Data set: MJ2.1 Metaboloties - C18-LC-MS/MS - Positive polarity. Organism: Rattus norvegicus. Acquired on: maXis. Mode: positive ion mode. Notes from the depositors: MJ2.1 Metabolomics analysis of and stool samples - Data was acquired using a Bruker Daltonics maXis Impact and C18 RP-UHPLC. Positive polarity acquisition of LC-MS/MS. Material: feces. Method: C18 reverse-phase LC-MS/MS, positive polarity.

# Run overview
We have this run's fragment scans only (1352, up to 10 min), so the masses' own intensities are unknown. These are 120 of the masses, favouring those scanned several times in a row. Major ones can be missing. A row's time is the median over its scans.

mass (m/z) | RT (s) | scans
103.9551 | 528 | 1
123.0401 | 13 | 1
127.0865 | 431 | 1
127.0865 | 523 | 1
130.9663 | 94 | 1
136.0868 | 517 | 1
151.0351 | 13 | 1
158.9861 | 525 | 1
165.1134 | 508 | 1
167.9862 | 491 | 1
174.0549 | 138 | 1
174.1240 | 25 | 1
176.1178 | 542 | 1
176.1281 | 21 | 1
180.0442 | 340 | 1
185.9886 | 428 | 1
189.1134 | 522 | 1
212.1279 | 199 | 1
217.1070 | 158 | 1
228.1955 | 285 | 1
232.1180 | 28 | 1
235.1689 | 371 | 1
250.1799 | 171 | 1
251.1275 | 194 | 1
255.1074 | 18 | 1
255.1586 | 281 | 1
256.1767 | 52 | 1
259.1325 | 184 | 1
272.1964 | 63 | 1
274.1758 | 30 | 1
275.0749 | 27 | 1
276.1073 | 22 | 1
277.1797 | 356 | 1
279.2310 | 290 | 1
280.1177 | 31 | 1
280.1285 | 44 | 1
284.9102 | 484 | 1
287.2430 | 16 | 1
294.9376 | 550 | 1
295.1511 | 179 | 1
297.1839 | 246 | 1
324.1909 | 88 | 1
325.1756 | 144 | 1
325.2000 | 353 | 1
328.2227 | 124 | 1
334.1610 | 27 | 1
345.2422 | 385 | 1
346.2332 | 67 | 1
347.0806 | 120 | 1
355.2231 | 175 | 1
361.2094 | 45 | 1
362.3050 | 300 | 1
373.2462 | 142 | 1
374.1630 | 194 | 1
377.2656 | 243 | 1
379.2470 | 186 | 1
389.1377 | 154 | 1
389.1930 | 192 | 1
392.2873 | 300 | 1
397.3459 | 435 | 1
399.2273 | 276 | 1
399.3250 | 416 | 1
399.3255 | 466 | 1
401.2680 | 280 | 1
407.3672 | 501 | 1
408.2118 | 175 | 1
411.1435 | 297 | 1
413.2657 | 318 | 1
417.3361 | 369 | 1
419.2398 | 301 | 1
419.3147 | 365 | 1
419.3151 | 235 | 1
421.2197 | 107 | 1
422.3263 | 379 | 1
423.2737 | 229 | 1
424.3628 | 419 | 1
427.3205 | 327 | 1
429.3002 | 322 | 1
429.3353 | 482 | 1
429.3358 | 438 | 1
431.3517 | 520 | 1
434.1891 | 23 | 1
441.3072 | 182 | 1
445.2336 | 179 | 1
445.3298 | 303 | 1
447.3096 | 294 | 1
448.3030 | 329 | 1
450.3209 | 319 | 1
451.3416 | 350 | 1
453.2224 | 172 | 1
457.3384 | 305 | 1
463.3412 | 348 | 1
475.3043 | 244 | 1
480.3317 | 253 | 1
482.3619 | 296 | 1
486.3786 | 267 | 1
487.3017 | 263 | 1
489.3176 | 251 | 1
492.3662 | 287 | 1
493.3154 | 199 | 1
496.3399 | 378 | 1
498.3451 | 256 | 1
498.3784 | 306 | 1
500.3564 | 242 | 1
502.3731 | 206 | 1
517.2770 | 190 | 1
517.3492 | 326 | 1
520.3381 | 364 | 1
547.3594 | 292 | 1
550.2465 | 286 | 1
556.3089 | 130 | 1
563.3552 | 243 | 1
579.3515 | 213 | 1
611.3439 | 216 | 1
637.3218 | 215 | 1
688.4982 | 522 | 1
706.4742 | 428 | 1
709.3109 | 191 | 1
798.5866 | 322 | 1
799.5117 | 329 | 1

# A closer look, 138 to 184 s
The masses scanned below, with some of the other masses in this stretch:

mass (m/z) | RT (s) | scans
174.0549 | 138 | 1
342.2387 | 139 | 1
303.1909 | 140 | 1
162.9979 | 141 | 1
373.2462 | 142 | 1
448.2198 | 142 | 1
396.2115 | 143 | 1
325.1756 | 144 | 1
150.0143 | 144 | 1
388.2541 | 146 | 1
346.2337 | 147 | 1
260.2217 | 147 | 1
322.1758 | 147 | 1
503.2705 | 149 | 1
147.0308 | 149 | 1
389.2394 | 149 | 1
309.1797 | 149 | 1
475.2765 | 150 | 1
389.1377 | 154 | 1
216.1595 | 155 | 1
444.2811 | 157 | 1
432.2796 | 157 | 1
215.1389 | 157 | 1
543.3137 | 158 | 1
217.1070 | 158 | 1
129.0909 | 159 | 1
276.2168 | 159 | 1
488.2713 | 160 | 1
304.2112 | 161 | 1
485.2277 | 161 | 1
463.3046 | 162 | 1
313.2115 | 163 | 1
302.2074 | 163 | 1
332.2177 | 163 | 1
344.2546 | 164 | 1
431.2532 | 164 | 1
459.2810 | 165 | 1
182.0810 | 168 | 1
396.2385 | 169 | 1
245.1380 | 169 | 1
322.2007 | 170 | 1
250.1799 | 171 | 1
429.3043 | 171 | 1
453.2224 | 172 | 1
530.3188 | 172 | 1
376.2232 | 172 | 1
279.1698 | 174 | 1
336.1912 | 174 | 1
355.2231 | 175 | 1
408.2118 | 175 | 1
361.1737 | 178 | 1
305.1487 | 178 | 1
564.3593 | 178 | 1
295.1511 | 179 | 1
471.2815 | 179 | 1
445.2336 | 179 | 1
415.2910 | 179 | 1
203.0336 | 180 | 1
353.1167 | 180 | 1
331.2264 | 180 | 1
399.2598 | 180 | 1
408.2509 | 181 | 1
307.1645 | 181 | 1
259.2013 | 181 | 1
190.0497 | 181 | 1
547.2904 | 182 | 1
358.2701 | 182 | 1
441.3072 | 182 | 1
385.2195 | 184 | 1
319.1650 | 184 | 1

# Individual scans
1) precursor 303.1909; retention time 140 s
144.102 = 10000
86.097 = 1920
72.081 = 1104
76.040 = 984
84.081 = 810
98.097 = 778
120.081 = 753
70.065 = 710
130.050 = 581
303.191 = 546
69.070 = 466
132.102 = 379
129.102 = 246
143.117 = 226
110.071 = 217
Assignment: Ion C14H27N2O5+, likely [M+H]+ of C14H26N2O5; structure open. Class: Carboxylic acids and derivatives.
Peak assignments: 303.191 C14H27N2O5+ (precursor); 144.102 C7H14NO2+; 130.050 C5H8NO3+; 120.081 C8H10N+; 98.097 C6H12N+; 86.097 C5H12N+; 84.081 C5H10N+; 76.040 C2H6NO2+; 72.081 C4H10N+; 70.065 C4H8N+; 69.070 C5H9+

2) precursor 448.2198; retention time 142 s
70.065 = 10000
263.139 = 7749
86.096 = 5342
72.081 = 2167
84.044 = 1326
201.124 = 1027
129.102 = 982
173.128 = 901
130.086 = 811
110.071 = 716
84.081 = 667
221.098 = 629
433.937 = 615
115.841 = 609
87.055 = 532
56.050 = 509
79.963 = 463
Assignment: Ion C21H30N5O6+, likely [M+H]+ of C21H29N5O6; structure open.
Peak assignments: 263.139 C14H19N2O3+; 201.124 C9H17N2O3+; 173.128 C8H17N2O2+; 130.086 C6H12NO2+; 129.102 C6H13N2O+; 110.071 C5H8N3+; 87.055 C3H7N2O+; 86.096 C5H12N+; 84.081 C5H10N+; 84.044 C4H6NO+; 72.081 C4H10N+; 70.065 C4H8N+; 56.050 C3H6N+
Possible structures for C21H29N5O6 [M+H]+ (probability): CC(NC(=O)C(N)CC(N)=O)C(=O)N1CCCC1C(=O)NC(Cc1ccccc1)C(=O)O (in silico) 13%; NCC(=O)NC(CCC(N)=O)C(=O)N1CCCC1C(=O)NC(Cc1ccccc1)C(=O)O 10%; other 77%

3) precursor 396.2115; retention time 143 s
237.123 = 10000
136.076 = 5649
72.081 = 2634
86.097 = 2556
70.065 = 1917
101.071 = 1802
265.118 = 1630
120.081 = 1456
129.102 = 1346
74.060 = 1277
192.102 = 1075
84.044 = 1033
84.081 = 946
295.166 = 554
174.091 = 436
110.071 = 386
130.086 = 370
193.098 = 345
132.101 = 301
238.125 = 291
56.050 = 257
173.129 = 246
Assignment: [M+H]+ of C19H29N3O6; a weak lead is Thr-Tyr-Ile, CCC(C)C(NC(=O)C(Cc1ccc(O)cc1)NC(=O)C(N)C(C)O)C(=O)O or something close to it.
Peak assignments: 295.166 C15H23N2O4+; 265.118 C13H17N2O4+; 237.123 C12H17N2O3+; 192.102 C11H14NO2+; 174.091 C11H12NO+; 136.076 C8H10NO+; 129.102 C6H13N2O+; 120.081 C8H10N+; 101.071 C4H9N2O+; 86.097 C5H12N+; 84.081 C5H10N+; 84.044 C4H6NO+; 74.060 C3H8NO+; 72.081 C4H10N+; 70.065 C4H8N+

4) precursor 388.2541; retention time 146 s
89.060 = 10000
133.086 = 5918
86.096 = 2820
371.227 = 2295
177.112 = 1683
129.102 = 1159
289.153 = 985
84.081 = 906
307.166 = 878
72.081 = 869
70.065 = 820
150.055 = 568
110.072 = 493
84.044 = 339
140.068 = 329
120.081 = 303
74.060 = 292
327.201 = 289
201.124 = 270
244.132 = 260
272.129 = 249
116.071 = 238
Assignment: Ion formula C16H38NO9+; adduct and structure open.
Peak assignments: 371.227 C16H35O9+ loss of NH3; 177.112 C8H17O4+; 150.055 C8H8NO2+; 133.086 C6H13O3+; 89.060 C4H9O2+

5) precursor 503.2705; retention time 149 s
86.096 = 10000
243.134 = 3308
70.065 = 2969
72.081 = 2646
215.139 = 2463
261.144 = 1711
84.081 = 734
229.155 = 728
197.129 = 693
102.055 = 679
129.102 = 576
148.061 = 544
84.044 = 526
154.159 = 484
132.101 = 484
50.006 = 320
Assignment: Ion formula C22H39N4O9+; adduct and structure open.
Peak assignments: 261.144 C11H21N2O5+; 243.134 C11H19N2O4+; 229.155 C11H21N2O3+; 215.139 C10H19N2O3+; 197.129 C10H17N2O2+; 154.159 C10H20N+; 148.061 C5H10NO4+; 132.101 C6H14NO2+; 129.102 C6H13N2O+; 102.055 C4H8NO2+; 86.096 C5H12N+; 84.081 C5H10N+; 84.044 C4H6NO+; 72.081 C4H10N+; 70.065 C4H8N+

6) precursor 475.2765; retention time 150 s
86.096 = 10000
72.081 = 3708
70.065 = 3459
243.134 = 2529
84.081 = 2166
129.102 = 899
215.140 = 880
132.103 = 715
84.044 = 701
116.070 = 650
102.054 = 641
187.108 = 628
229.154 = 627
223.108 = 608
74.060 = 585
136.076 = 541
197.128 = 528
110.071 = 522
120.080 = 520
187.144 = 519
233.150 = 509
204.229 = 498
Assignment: Ion formula probably C21H39N4O8+. A better scan would help confirm this.
Peak assignments: 243.134 C11H19N2O4+; 233.150 C10H21N2O4+; 229.154 C11H21N2O3+; 223.108 C11H15N2O3+; 215.140 C10H19N2O3+; 197.128 C10H17N2O2+; 187.144 C9H19N2O2+; 187.108 C8H15N2O3+; 136.076 C8H10NO+; 132.103 C6H14NO2+; 129.102 C6H13N2O+; 120.080 C8H10N+; 116.070 C5H10NO2+; 110.071 C5H8N3+; 102.054 C4H8NO2+; 86.096 C5H12N+; 84.081 C5H10N+; 84.044 C4H6NO+; 74.060 C3H8NO+; 72.081 C4H10N+; 70.065 C4H8N+

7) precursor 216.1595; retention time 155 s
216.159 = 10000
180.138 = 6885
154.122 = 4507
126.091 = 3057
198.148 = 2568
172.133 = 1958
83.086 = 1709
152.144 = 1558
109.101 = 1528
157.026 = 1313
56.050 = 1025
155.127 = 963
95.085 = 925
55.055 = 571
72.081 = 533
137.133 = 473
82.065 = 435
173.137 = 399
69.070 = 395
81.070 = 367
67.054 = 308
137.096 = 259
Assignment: Ion formula C11H22NO3+; adduct and structure open.
Peak assignments: 216.159 C11H22NO3+ (precursor); 198.148 C11H20NO2+ loss of H2O; 180.138 C11H18NO+ loss of 2 H2O; 172.133 C9H18NO2+ loss of C2H4O; 154.122 C9H16NO+ loss of C2H6O2; 152.144 C10H18N+ loss of CH2O2 + H2O; 137.133 C10H17+ loss of CH5NO3; 126.091 C7H12NO+ loss of C4H10O2; 109.101 C8H13+; 95.085 C7H11+; 83.086 C6H11+; 82.065 C5H8N+; 81.070 C6H9+; 72.081 C4H10N+; 69.070 C5H9+; 67.054 C5H7+; 56.050 C3H6N+; 55.055 C4H7+

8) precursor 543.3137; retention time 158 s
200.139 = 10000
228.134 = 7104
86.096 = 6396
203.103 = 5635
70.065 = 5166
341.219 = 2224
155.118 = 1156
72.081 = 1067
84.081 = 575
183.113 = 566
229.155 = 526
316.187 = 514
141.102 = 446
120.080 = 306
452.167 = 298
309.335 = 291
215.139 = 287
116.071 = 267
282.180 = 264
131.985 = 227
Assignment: Ion C24H43N6O8+, likely [M+H]+ of C24H42N6O8; structure open.
Peak assignments: 316.187 C14H26N3O5+; 229.155 C11H21N2O3+; 228.134 C10H18N3O3+; 203.103 C8H15N2O4+; 200.139 C9H18N3O2+; 183.113 C9H15N2O2+; 155.118 C8H15N2O+; 141.102 C7H13N2O+; 86.096 C5H12N+; 84.081 C5H10N+; 72.081 C4H10N+; 70.065 C4H8N+

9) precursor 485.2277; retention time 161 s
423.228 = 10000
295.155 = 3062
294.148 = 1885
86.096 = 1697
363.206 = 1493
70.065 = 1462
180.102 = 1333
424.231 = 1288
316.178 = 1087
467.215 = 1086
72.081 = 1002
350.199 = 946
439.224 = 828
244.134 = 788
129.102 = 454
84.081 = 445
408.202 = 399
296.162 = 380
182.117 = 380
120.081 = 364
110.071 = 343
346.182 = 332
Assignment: Ion formula probably C26H33N2O7+.
Peak assignments: 439.224 C25H31N2O5+ loss of CH2O2; 423.228 C25H31N2O4+ loss of CH2O3; 363.206 C23H27N2O2+; 316.178 C18H24N2O3+•; 295.155 C16H23O5+; 294.148 C19H20NO2+; 244.134 C15H18NO2+; 180.102 C10H14NO2+; 129.102 C6H13N2O+; 86.096 C5H12N+; 84.081 C5H10N+; 72.081 C4H10N+; 70.065 C4H8N+

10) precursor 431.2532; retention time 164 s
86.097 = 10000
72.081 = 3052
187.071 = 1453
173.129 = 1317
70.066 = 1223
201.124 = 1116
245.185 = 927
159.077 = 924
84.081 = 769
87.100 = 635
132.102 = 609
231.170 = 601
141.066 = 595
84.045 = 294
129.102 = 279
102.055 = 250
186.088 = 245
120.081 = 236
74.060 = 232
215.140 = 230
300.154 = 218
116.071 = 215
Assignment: Small ions: 173.129 C8H17N2O2+, 159.077 C6H11N2O3+, 141.066 C6H9N2O2+, 132.102 C6H14NO2+, 86.097 C5H12N+, 84.081 C5H10N+, 72.081 C4H10N+, 70.066 C4H8N+. Often a marker: 86.097 (leucine or isoleucine immonium); isomers are possible. Candidate ion formulas, none certain: C24H35N2O5+ 0.48.

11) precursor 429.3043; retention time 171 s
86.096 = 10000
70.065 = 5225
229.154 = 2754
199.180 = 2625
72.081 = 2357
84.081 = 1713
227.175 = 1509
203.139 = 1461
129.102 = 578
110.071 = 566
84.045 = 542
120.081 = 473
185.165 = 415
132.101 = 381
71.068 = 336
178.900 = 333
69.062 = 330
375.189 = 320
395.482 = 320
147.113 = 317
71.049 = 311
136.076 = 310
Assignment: Ion C21H41N4O5+, likely [M+H]+ of C21H40N4O5; structure open.
Peak assignments: 229.154 C11H21N2O3+; 227.175 C12H23N2O2+; 203.139 C9H19N2O3+; 199.180 C11H23N2O+; 185.165 C10H21N2O+; 129.102 C6H13N2O+; 120.081 C8H10N+; 110.071 C5H8N3+; 86.096 C5H12N+; 84.081 C5H10N+; 84.045 C4H6NO+; 72.081 C4H10N+; 70.065 C4H8N+

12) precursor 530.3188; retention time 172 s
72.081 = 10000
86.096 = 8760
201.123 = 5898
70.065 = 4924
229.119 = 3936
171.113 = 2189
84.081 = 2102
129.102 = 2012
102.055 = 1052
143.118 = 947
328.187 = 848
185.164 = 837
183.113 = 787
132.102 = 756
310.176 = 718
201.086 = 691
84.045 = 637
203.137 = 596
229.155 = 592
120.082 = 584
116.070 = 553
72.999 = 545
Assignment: Ion C24H44N5O8+, likely [M+H]+ of C24H43N5O8; structure open.
Peak assignments: 328.187 C15H26N3O5+; 310.176 C15H24N3O4+; 229.155 C11H21N2O3+; 229.119 C10H17N2O4+; 201.123 C9H17N2O3+; 201.086 C8H13N2O4+; 185.164 C10H21N2O+; 183.113 C9H15N2O2+; 171.113 C8H15N2O2+; 143.118 C7H15N2O+; 132.102 C6H14NO2+; 129.102 C6H13N2O+; 120.082 C8H10N+; 116.070 C5H10NO2+; 102.055 C4H8NO2+; 86.096 C5H12N+; 84.081 C5H10N+; 84.045 C4H6NO+; 72.081 C4H10N+; 70.065 C4H8N+

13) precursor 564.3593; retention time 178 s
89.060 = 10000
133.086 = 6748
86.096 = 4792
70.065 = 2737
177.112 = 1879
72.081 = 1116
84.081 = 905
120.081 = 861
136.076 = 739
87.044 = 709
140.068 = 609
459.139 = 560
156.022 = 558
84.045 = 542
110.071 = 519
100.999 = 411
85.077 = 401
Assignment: Ion formula C24H54NO13+; adduct and structure open. Class: Organooxygen compounds.
Peak assignments: 177.112 C8H17O4+; 133.086 C6H13O3+; 89.060 C4H9O2+; 87.044 C4H7O2+

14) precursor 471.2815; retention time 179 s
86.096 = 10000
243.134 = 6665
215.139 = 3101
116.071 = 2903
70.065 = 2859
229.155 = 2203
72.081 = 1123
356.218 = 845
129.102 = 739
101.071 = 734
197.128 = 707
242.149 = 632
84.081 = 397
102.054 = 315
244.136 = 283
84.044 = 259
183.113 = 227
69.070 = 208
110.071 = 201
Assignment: Ion C22H39N4O7+, likely [M+H]+ of C22H38N4O7; structure open.
Peak assignments: 356.218 C17H30N3O5+; 243.134 C11H19N2O4+; 242.149 C11H20N3O3+; 229.155 C11H21N2O3+; 215.139 C10H19N2O3+; 197.128 C10H17N2O2+; 129.102 C6H13N2O+; 116.071 C5H10NO2+; 101.071 C4H9N2O+; 86.096 C5H12N+; 72.081 C4H10N+; 70.065 C4H8N+

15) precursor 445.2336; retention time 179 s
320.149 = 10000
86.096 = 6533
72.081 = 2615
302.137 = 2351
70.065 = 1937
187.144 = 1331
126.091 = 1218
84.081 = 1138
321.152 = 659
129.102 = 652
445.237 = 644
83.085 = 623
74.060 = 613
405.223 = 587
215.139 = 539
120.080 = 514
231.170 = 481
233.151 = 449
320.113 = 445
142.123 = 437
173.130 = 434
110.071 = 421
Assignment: Small ions: 120.080 C8H10N+, 86.096 C5H12N+, 84.081 C5H10N+, 83.085 C6H11+, 74.060 C3H8NO+, 72.081 C4H10N+, 70.065 C4H8N+. Often a marker: 86.096 (leucine or isoleucine immonium), 70.065 (proline immonium); isomers are possible. Candidate ion formulas, none certain: C24H33N2O6+ 0.24.

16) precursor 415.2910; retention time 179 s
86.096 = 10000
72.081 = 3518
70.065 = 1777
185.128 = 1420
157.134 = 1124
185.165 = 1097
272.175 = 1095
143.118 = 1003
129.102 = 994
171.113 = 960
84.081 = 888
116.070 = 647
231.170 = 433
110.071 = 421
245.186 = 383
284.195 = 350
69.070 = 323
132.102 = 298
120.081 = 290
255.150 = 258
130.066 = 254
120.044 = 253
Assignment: Ion C20H39N4O5+, likely [M+H]+ of C20H38N4O5; structure open.
Peak assignments: 231.170 C11H23N2O3+; 185.165 C10H21N2O+; 185.128 C9H17N2O2+; 171.113 C8H15N2O2+; 157.134 C8H17N2O+; 143.118 C7H15N2O+; 129.102 C6H13N2O+; 116.070 C5H10NO2+; 110.071 C5H8N3+; 86.096 C5H12N+; 84.081 C5H10N+; 72.081 C4H10N+; 70.065 C4H8N+
Possible structures for C20H38N4O5 [M+H]+ (probability): CCC(C)C(NC(=O)C(NC(=O)C(NC(=O)C(C)N)C(C)CC)C(C)C)C(=O)O (in silico) 7%; CCC(C)C(NC(=O)C(C)N)C(=O)NC(C(=O)NC(CC(C)C)C(=O)O)C(C)C (in silico) 3%; other 90%

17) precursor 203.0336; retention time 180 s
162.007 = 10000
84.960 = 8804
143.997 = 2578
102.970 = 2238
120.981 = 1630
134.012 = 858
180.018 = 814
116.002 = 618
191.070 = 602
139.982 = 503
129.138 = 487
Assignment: Likely calcium adduct ion: CaC5H11N2O4+.

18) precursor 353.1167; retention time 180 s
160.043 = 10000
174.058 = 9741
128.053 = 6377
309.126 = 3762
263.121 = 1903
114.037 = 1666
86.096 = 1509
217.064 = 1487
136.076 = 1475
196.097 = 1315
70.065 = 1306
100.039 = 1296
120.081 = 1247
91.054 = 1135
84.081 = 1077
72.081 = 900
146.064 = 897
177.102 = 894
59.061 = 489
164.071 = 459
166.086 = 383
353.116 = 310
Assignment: Tentatively Benzylpenicilloic acid, CC1(C)SC(C(NC(=O)Cc2ccccc2)C(=O)O)NC1C(=O)O (C16H20N2O5S, [M+H]+).
Peak assignments: 353.116 C16H21N2O5S+ (precursor); 309.126 C15H21N2O3S+ loss of CO2; 263.121 C14H19N2OS+ loss of C2H2O4; 217.064 C8H13N2O3S+; 196.097 C10H14NO3+; 177.102 C10H13N2O+; 174.058 C7H12NO2S+; 164.071 C9H10NO2+; 160.043 C6H10NO2S+; 146.064 C6H12NOS+; 136.076 C8H10NO+; 128.053 C6H10NS+; 120.081 C8H10N+; 114.037 C5H8NS+; 100.039 C4H6NO2+; 91.054 C7H7+; 86.096 C5H12N+; 84.081 C5H10N+; 72.081 C4H10N+; 70.065 C4H8N+; 59.061 C2H7N2+
Possible structures for C16H20N2O5S [M+H]+ (probability): Benzylpenicilloic acid, CC1(C)SC(C(NC(=O)Cc2ccccc2)C(=O)O)NC1C(=O)O 68%; CC1(C)C(C(=O)O)N2C(=O)C(NC(=O)Cc3ccccc3)C2[SH]1O 7%; other 25%

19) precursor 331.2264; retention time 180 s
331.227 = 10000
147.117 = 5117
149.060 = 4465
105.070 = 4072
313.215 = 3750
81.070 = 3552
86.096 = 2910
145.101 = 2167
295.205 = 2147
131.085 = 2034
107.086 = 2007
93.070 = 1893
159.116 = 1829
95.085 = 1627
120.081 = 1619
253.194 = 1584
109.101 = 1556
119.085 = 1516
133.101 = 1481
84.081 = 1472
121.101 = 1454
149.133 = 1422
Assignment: Neutral losses: H2O to 313.215, 2 H2O to 295.205. Small ions: 159.116 C12H15+, 149.133 C11H17+, 147.117 C11H15+, 145.101 C11H13+, 133.101 C10H13+, 131.085 C10H11+, 121.101 C9H13+, 120.081 C8H10N+, 119.085 C9H11+, 109.101 C8H13+, 107.086 C8H11+, 105.070 C8H9+, 95.085 C7H11+, 93.070 C7H9+, 86.096 C5H12N+, 84.081 C5H10N+, 81.070 C6H9+. Often a marker: 120.081 (phenylalanine immonium), 86.096 (leucine or isoleucine immonium), 84.081 (lysine or pipecolate immonium); isomers are possible.

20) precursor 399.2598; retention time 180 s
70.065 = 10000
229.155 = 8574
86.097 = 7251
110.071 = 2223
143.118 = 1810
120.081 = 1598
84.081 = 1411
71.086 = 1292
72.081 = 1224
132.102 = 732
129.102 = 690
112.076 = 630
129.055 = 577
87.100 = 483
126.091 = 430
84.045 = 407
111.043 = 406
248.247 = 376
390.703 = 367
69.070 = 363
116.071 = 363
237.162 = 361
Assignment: Ion C19H35N4O5+, likely [M+H]+ of C19H34N4O5; structure open.
Peak assignments: 229.155 C11H21N2O3+; 143.118 C7H15N2O+; 132.102 C6H14NO2+; 129.102 C6H13N2O+; 129.055 C6H9O3+; 126.091 C7H12NO+; 120.081 C8H10N+; 111.043 C6H7O2+; 110.071 C5H8N3+; 86.097 C5H12N+; 84.081 C5H10N+; 84.045 C4H6NO+; 72.081 C4H10N+; 71.086 C5H11+; 70.065 C4H8N+
Possible structures for C19H34N4O5 [M+H]+ (probability): CCC(C)C(NC(=O)CN)C(=O)NC(C(=O)N1CCCC1C(=O)O)C(C)CC (in silico) 7%; CCC(C)C(NC(=O)CN)C(=O)NC(CC(C)C)C(=O)N1CCCC1C(=O)O (in silico) 6%; other 87%

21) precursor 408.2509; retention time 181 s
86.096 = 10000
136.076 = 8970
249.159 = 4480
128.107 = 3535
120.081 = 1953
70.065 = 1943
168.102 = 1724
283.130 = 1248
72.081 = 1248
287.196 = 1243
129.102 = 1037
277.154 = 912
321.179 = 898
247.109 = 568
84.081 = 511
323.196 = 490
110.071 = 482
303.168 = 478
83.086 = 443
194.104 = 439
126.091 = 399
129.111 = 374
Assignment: [M+H]+ of C21H33N3O5; a weak lead is Tyr-Leu-Ile, CCC(C)C(NC(=O)C(CC(C)C)NC(=O)C(N)Cc1ccc(O)cc1)C(=O)O or something close to it.
Peak assignments: 323.196 C17H27N2O4+ loss of C4H7NO; 287.196 C14H27N2O4+; 283.130 C13H19N2O5+; 277.154 C15H21N2O3+; 249.159 C14H21N2O2+; 247.109 C13H15N2O3+; 168.102 C9H14NO2+; 136.076 C8H10NO+; 129.102 C6H13N2O+; 128.107 C7H14NO+; 120.081 C8H10N+; 110.071 C5H8N3+; 86.096 C5H12N+; 84.081 C5H10N+; 83.086 C6H11+; 72.081 C4H10N+; 70.065 C4H8N+

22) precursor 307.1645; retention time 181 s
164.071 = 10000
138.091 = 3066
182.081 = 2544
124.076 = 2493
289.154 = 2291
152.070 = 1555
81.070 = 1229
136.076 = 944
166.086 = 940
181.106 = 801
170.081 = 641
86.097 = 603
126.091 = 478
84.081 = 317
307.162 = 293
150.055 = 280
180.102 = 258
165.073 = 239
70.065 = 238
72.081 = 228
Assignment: Ion formula C16H23N2O4+; adduct and structure open.
Peak assignments: 307.162 C16H23N2O4+ (precursor); 289.154 C16H21N2O3+ loss of H2O; 182.081 C9H12NO3+; 170.081 C8H12NO3+; 166.086 C9H12NO2+; 164.071 C9H10NO2+; 152.070 C8H10NO2+; 138.091 C8H12NO+; 136.076 C8H10NO+; 126.091 C7H12NO+; 124.076 C7H10NO+; 86.097 C5H12N+; 81.070 C6H9+

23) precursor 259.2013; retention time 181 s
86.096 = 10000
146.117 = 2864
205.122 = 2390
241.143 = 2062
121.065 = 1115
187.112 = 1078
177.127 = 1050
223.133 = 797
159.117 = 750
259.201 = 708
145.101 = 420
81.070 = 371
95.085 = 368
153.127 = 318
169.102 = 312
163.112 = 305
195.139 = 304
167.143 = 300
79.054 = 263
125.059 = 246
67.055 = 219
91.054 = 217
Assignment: Ion formula probably C13H27N2O3+. The call may need more than this one scan.
Peak assignments: 259.201 C13H27N2O3+ (precursor); 177.127 C12H17O+; 159.117 C12H15+; 146.117 C7H16NO2+; 145.101 C11H13+; 121.065 C8H9O+; 86.096 C5H12N+
Possible structures for C13H26N2O3 [M+H]+ (probability): 7-(6-aminohexylamino)-7-oxoheptanoic acid, NCCCCCCNC(=O)CCCCCC(=O)O 17%; other 83%

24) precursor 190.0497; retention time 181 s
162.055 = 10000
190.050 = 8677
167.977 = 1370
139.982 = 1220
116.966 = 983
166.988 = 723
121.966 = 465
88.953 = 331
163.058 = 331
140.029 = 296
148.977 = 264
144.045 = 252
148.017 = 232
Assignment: Likely Kynurenic acid, O=C(O)c1cc(=O)c2ccccc2[nH]1 or a close isomer (C10H7NO3, [M+H]+).
Peak assignments: 190.050 C10H8NO3+ (precursor); 162.055 C9H8NO2+ loss of CO
Possible structures for C10H7NO3 [M+H]+ (probability): Kynurenic acid, O=C(O)c1cc(=O)c2ccccc2[nH]1 39%; other 61%

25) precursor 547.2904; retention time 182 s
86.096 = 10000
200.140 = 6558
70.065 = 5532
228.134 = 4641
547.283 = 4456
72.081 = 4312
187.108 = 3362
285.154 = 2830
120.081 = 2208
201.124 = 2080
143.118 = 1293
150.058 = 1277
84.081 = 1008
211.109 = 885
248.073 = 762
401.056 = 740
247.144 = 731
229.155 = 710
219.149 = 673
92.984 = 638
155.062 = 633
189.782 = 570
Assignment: Small ions: 143.118 C7H15N2O+, 120.081 C8H10N+, 86.096 C5H12N+, 84.081 C5H10N+, 72.081 C4H10N+, 70.065 C4H8N+. Often a marker: 120.081 (phenylalanine immonium), 86.096 (leucine or isoleucine immonium), 70.065 (proline immonium); isomers are possible.

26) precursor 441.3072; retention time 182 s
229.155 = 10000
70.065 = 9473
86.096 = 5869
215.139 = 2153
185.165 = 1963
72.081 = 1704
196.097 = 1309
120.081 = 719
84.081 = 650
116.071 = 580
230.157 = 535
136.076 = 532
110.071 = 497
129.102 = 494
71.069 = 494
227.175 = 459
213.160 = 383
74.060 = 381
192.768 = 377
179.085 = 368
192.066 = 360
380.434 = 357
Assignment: Ion C22H41N4O5+, likely [M+H]+ of C22H40N4O5; structure open. Class: Polypeptides.
Peak assignments: 229.155 C11H21N2O3+; 227.175 C12H23N2O2+; 215.139 C10H19N2O3+; 196.097 C10H14NO3+; 185.165 C10H21N2O+; 136.076 C8H10NO+; 129.102 C6H13N2O+; 120.081 C8H10N+; 116.071 C5H10NO2+; 110.071 C5H8N3+; 86.096 C5H12N+; 84.081 C5H10N+; 72.081 C4H10N+; 70.065 C4H8N+

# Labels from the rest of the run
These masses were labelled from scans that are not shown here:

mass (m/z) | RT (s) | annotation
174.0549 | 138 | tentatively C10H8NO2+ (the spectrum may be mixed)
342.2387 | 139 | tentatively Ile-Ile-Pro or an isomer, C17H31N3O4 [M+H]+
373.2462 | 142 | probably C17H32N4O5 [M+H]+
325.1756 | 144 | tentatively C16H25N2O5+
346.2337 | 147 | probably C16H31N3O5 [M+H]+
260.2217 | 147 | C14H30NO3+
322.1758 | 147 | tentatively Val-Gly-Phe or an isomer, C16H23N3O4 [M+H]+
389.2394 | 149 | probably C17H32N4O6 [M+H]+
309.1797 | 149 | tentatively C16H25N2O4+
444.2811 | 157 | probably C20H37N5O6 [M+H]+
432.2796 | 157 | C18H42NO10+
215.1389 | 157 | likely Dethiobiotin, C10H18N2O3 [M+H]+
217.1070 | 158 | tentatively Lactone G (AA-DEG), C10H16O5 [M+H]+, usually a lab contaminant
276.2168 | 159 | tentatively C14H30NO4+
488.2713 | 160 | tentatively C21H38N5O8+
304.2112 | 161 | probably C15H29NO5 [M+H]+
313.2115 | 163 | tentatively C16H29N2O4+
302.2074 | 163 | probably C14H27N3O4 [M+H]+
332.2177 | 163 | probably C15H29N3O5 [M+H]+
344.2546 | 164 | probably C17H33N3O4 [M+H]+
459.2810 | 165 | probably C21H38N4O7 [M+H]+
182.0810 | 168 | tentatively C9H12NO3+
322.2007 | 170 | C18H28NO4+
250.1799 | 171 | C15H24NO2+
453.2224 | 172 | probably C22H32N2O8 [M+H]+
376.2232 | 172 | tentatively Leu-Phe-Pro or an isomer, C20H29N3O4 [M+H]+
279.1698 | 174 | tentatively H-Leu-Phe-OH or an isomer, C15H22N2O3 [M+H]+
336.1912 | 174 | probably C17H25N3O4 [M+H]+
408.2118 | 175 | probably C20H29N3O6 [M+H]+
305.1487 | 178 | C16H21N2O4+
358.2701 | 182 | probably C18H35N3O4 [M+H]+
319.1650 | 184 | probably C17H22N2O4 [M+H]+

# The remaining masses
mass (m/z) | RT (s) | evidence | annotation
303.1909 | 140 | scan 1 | probably C14H26N2O5 [M+H]+
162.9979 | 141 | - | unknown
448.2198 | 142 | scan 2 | probably C21H29N5O6 [M+H]+
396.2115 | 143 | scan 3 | tentatively Thr-Tyr-Ile or an isomer, C19H29N3O6 [M+H]+
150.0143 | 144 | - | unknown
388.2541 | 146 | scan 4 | C16H38NO9+
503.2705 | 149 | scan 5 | C22H39N4O9+
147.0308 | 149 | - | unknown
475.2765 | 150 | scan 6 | tentatively C21H39N4O8+
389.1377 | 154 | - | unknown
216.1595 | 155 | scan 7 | C11H22NO3+
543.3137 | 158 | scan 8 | probably C24H42N6O8 [M+H]+
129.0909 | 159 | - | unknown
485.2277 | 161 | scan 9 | tentatively C26H33N2O7+
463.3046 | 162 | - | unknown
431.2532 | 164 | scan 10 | unknown
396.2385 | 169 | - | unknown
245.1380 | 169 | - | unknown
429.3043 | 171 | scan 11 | probably C21H40N4O5 [M+H]+
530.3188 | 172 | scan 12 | probably C24H43N5O8 [M+H]+
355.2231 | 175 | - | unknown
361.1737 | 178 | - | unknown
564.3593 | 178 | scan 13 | C24H54NO13+
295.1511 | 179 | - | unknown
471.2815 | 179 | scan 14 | probably C22H38N4O7 [M+H]+
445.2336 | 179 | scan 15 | unknown
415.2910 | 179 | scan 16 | probably C20H38N4O5 [M+H]+
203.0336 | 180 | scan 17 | probably a calcium adduct ion
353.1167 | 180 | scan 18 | tentatively Benzylpenicilloic acid, C16H20N2O5S [M+H]+
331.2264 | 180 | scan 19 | unknown
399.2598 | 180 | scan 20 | probably C19H34N4O5 [M+H]+
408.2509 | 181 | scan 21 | tentatively Tyr-Leu-Ile or an isomer, C21H33N3O5 [M+H]+
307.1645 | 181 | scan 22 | C16H23N2O4+
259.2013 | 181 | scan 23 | tentatively C13H27N2O3+
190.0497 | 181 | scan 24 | likely Kynurenic acid or an isomer, C10H7NO3 [M+H]+
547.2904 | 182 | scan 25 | unknown
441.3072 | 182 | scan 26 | probably C22H40N4O5 [M+H]+
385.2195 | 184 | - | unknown